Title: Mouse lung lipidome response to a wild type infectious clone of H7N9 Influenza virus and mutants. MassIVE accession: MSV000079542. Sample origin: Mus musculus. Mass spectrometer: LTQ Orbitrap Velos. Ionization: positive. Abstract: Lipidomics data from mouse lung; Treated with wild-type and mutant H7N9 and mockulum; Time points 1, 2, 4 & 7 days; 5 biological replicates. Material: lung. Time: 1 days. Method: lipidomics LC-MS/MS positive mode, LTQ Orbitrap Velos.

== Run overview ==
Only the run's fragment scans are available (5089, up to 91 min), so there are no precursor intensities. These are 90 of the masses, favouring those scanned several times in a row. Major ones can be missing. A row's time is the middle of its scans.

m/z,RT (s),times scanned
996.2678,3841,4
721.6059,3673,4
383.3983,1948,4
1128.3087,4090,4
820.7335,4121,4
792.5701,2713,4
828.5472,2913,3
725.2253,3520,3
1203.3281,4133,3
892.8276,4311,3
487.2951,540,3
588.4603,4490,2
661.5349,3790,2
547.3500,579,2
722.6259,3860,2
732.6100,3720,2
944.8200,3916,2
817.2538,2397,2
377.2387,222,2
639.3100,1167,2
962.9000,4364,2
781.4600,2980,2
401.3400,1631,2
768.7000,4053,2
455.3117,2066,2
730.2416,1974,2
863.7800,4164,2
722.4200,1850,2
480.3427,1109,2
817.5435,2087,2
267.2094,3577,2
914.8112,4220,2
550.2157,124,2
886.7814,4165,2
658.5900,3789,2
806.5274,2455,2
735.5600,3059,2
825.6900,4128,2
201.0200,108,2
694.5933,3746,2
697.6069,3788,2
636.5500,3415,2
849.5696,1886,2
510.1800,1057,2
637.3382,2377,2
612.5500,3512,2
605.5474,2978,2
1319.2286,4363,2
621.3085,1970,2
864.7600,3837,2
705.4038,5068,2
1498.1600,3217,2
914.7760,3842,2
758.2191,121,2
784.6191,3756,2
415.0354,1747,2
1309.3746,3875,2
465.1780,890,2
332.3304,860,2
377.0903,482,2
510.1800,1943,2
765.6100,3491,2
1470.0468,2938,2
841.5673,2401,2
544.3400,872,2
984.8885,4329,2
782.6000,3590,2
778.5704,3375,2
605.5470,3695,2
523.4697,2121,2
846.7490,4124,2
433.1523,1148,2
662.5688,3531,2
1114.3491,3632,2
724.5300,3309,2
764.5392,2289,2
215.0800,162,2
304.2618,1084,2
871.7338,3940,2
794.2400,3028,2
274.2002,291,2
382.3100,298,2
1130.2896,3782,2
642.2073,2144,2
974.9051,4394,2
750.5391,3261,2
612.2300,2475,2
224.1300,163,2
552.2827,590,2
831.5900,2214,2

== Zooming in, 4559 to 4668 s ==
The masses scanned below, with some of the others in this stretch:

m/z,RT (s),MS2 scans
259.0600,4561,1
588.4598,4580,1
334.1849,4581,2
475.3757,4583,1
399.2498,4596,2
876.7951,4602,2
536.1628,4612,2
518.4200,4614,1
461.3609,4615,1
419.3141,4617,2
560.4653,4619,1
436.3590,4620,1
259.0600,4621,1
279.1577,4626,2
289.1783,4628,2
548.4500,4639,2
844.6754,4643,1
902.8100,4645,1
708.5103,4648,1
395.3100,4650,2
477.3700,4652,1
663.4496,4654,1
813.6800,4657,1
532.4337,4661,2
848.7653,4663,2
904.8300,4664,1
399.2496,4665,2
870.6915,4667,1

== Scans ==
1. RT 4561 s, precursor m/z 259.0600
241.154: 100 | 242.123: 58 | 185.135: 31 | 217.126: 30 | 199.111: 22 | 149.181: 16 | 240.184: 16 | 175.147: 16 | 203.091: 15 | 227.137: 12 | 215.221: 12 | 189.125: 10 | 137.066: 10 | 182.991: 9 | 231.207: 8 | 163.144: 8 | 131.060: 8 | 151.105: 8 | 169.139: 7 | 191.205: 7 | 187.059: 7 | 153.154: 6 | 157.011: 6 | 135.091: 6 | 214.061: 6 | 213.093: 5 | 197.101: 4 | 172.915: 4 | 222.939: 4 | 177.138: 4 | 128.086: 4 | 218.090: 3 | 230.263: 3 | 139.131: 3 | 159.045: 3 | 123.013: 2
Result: Unassigned.

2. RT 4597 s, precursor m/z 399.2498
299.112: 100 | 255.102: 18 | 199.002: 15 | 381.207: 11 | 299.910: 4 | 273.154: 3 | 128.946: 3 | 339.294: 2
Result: Composition C18H40O7P+; not identified further. This scan alone may not settle the call. Some main peaks are unassigned, so the spectrum may be mixed.

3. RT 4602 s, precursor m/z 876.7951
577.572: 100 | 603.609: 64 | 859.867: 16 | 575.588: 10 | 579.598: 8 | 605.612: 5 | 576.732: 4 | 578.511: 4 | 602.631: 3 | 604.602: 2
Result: Composition C55H106NO6+; not identified further. This scan alone may not settle the call.

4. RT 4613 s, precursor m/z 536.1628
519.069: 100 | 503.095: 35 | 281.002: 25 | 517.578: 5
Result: Likely siloxane background ion. This scan alone may not settle the call. Estimated probability 0.93.

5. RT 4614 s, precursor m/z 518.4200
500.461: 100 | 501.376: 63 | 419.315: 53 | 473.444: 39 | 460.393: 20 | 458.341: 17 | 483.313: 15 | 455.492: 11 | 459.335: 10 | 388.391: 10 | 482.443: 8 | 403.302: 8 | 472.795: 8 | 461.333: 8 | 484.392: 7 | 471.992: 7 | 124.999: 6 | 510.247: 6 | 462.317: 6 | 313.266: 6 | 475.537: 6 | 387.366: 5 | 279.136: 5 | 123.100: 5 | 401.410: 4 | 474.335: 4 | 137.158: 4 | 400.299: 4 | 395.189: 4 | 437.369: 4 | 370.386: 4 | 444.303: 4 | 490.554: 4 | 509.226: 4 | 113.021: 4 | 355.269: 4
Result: Best ion formula, uncertain: C32H56NO4+. This scan alone may not settle the call.

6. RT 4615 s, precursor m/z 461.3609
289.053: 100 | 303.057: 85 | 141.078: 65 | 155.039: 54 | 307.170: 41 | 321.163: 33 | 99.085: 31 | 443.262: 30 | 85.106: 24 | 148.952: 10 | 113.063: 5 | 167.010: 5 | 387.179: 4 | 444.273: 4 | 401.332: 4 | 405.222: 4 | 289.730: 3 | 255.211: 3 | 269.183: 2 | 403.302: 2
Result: Composition C29H49O4+; not identified further. This scan alone may not settle the call. Some main peaks are unassigned, so the spectrum may be mixed.

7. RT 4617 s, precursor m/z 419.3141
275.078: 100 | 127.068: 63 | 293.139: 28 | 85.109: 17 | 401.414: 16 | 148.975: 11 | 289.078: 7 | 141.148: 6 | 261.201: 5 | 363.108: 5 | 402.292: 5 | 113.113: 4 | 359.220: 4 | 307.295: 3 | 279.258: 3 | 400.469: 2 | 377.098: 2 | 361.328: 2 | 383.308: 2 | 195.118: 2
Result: Composition C26H43O4+; not identified further. This scan alone may not settle the call. Some main peaks are unassigned, so the spectrum may be mixed.

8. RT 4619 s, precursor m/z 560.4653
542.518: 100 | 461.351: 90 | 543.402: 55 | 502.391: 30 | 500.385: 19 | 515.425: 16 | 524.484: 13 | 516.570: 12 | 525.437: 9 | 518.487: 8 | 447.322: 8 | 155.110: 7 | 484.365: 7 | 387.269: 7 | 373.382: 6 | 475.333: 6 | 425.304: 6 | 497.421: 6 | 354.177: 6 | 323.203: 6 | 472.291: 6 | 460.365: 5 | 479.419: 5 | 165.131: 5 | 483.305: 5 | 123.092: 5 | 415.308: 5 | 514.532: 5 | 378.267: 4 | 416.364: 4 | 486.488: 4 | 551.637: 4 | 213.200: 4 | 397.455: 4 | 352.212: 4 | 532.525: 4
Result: Best ion formula, uncertain: C35H62NO4+. This scan alone may not settle the call.

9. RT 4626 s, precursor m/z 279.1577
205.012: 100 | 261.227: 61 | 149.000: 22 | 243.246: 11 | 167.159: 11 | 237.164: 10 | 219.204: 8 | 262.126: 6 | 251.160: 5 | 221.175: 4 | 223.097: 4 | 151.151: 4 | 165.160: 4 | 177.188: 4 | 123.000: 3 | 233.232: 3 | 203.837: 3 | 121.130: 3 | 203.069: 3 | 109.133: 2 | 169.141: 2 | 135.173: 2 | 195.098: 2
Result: Composition C16H23O4+; not identified further. This scan alone may not settle the call. Some main peaks are unassigned, so the spectrum may be mixed.

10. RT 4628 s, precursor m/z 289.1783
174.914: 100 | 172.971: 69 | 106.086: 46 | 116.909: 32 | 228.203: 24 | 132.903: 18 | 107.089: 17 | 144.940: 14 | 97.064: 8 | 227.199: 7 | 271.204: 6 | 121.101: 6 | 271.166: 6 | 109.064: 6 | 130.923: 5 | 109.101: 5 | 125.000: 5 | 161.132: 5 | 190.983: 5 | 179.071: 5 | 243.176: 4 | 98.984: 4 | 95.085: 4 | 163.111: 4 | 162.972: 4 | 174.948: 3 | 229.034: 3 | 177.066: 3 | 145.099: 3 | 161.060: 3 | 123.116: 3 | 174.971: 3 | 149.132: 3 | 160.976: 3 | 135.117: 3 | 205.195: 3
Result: Best ion formula, uncertain: C18H25O3+. This scan alone may not settle the call. Some main peaks are unassigned, so the spectrum may be mixed.

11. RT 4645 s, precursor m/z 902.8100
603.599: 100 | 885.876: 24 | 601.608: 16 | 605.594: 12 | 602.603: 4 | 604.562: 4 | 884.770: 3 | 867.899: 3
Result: Composition C57H108NO6+; not identified further. This scan alone may not settle the call.

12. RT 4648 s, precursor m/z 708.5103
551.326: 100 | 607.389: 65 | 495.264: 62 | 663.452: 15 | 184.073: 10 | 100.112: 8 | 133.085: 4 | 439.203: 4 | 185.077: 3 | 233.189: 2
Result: Neutral losses: C2H7N to 663.452. Low-mass fragments fit 100.112 C6H14N+.

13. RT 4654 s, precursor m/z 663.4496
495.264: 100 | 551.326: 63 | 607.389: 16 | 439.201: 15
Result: [M+H]+ of C42H63O4P, probably Tris(2,4-di-tert-butylphenyl)phosphate, CC(C)(C)c1ccc(OP(=O)(Oc2ccc(C(C)(C)C)cc2C(C)(C)C)Oc2ccc(C(C)(C)C)cc2C(C)(C)C)c(C(C)(C)C)c1. Estimated probability 0.80. Likely class: Organic phosphoric acids and derivatives.
Annotated peaks: 439.201 C26H32O4P+; 495.264 C30H40O4P+; 551.326 C34H48O4P+; 607.389 C38H56O4P+ loss of C4H8
Ranked candidates for C42H63O4P [M+H]+: Tris(2,4-di-tert-butylphenyl)phosphate, CC(C)(C)c1ccc(OP(=O)(Oc2ccc(C(C)(C)C)cc2C(C)(C)C)Oc2ccc(C(C)(C)C)cc2C(C)(C)C)c(C(C)(C)C)c1, p=0.80; tris(3,5-ditert-butylphenyl) phosphate, CC(C)(C)c1cc(OP(=O)(Oc2cc(C(C)(C)C)cc(C(C)(C)C)c2)Oc2cc(C(C)(C)C)cc(C(C)(C)C)c2)cc(C(C)(C)C)c1, p=0.04; other, p=0.16

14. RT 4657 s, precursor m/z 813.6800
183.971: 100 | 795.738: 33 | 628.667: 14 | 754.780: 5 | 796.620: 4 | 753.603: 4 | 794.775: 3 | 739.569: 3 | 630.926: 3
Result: Best ion formula, uncertain: C47H94N2O6P+. This scan alone may not settle the call. Some main peaks are unassigned, so the spectrum may be mixed.

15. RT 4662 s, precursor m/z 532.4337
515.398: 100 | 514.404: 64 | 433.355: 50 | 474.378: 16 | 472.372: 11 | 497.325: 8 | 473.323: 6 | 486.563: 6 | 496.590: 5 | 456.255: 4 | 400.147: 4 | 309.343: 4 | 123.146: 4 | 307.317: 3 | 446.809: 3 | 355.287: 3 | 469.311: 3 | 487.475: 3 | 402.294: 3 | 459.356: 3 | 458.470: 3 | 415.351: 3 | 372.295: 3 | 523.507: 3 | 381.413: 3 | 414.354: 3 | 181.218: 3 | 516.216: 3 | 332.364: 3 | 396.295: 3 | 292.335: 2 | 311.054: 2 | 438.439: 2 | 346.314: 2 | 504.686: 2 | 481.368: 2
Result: Best ion formula, uncertain: C33H58NO4+. This scan alone may not settle the call.

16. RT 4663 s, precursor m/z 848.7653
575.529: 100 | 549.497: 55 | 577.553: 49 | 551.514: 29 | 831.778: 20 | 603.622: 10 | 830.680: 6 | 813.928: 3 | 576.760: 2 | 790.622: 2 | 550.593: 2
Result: Composition C53H102NO6+; not identified further. This scan alone may not settle the call.

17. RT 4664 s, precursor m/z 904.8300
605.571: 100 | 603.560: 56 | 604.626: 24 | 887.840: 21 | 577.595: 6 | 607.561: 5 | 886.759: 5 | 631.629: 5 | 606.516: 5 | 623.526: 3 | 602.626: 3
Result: Composition C57H110NO6+; not identified further. This scan alone may not settle the call. Estimated probability 0.97.
Annotated peaks: 603.560 C39H73NO3+•; 607.561 C39H75O4+

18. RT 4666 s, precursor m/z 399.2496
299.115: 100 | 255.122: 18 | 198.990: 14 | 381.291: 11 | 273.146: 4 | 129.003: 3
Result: Composition C18H40O7P+; not identified further. This scan alone may not settle the call. Some main peaks are unassigned, so the spectrum may be mixed.

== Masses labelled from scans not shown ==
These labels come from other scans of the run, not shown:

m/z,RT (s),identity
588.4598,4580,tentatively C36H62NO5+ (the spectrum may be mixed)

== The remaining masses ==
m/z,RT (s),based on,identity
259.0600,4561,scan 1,unlabelled
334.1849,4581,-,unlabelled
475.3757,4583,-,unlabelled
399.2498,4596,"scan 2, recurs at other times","probably C18H40O7P+ (the spectrum may be mixed) (perhaps background, or a peak's tail)"
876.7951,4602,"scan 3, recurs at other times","probably C55H106NO6+ (perhaps background, or a peak's tail)"
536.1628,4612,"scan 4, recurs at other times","probably a siloxane background ion (perhaps background, or a peak's tail)"
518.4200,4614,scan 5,tentatively C32H56NO4+
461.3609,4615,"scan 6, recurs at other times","probably C29H49O4+ (the spectrum may be mixed) (perhaps background, or a peak's tail)"
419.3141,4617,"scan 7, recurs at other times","probably C26H43O4+ (the spectrum may be mixed) (perhaps background, or a peak's tail)"
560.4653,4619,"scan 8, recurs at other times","tentatively C35H62NO4+ (perhaps background, or a peak's tail)"
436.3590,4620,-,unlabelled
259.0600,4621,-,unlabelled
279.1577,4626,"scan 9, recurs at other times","probably C16H23O4+ (the spectrum may be mixed) (perhaps background, or a peak's tail)"
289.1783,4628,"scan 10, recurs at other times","tentatively C18H25O3+ (the spectrum may be mixed) (perhaps background, or a peak's tail)"
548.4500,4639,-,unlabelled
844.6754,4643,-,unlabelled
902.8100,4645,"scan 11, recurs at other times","probably C57H108NO6+ (perhaps background, or a peak's tail)"
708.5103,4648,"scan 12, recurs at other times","unlabelled (perhaps background, or a peak's tail)"
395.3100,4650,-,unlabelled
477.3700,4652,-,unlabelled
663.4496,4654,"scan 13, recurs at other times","likely Tris(2,4-di-tert-butylphenyl)phosphate, C42H63O4P [M+H]+, usually a lab contaminant (perhaps background, or a peak's tail)"
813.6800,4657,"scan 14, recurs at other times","tentatively C47H94N2O6P+ (the spectrum may be mixed) (perhaps background, or a peak's tail)"
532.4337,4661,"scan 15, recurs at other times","tentatively C33H58NO4+ (perhaps background, or a peak's tail)"
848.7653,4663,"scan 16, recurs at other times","probably C53H102NO6+ (perhaps background, or a peak's tail)"
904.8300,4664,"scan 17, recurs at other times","probably C57H110NO6+ (perhaps background, or a peak's tail)"
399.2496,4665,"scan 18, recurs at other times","probably C18H40O7P+ (the spectrum may be mixed) (perhaps background, or a peak's tail)"
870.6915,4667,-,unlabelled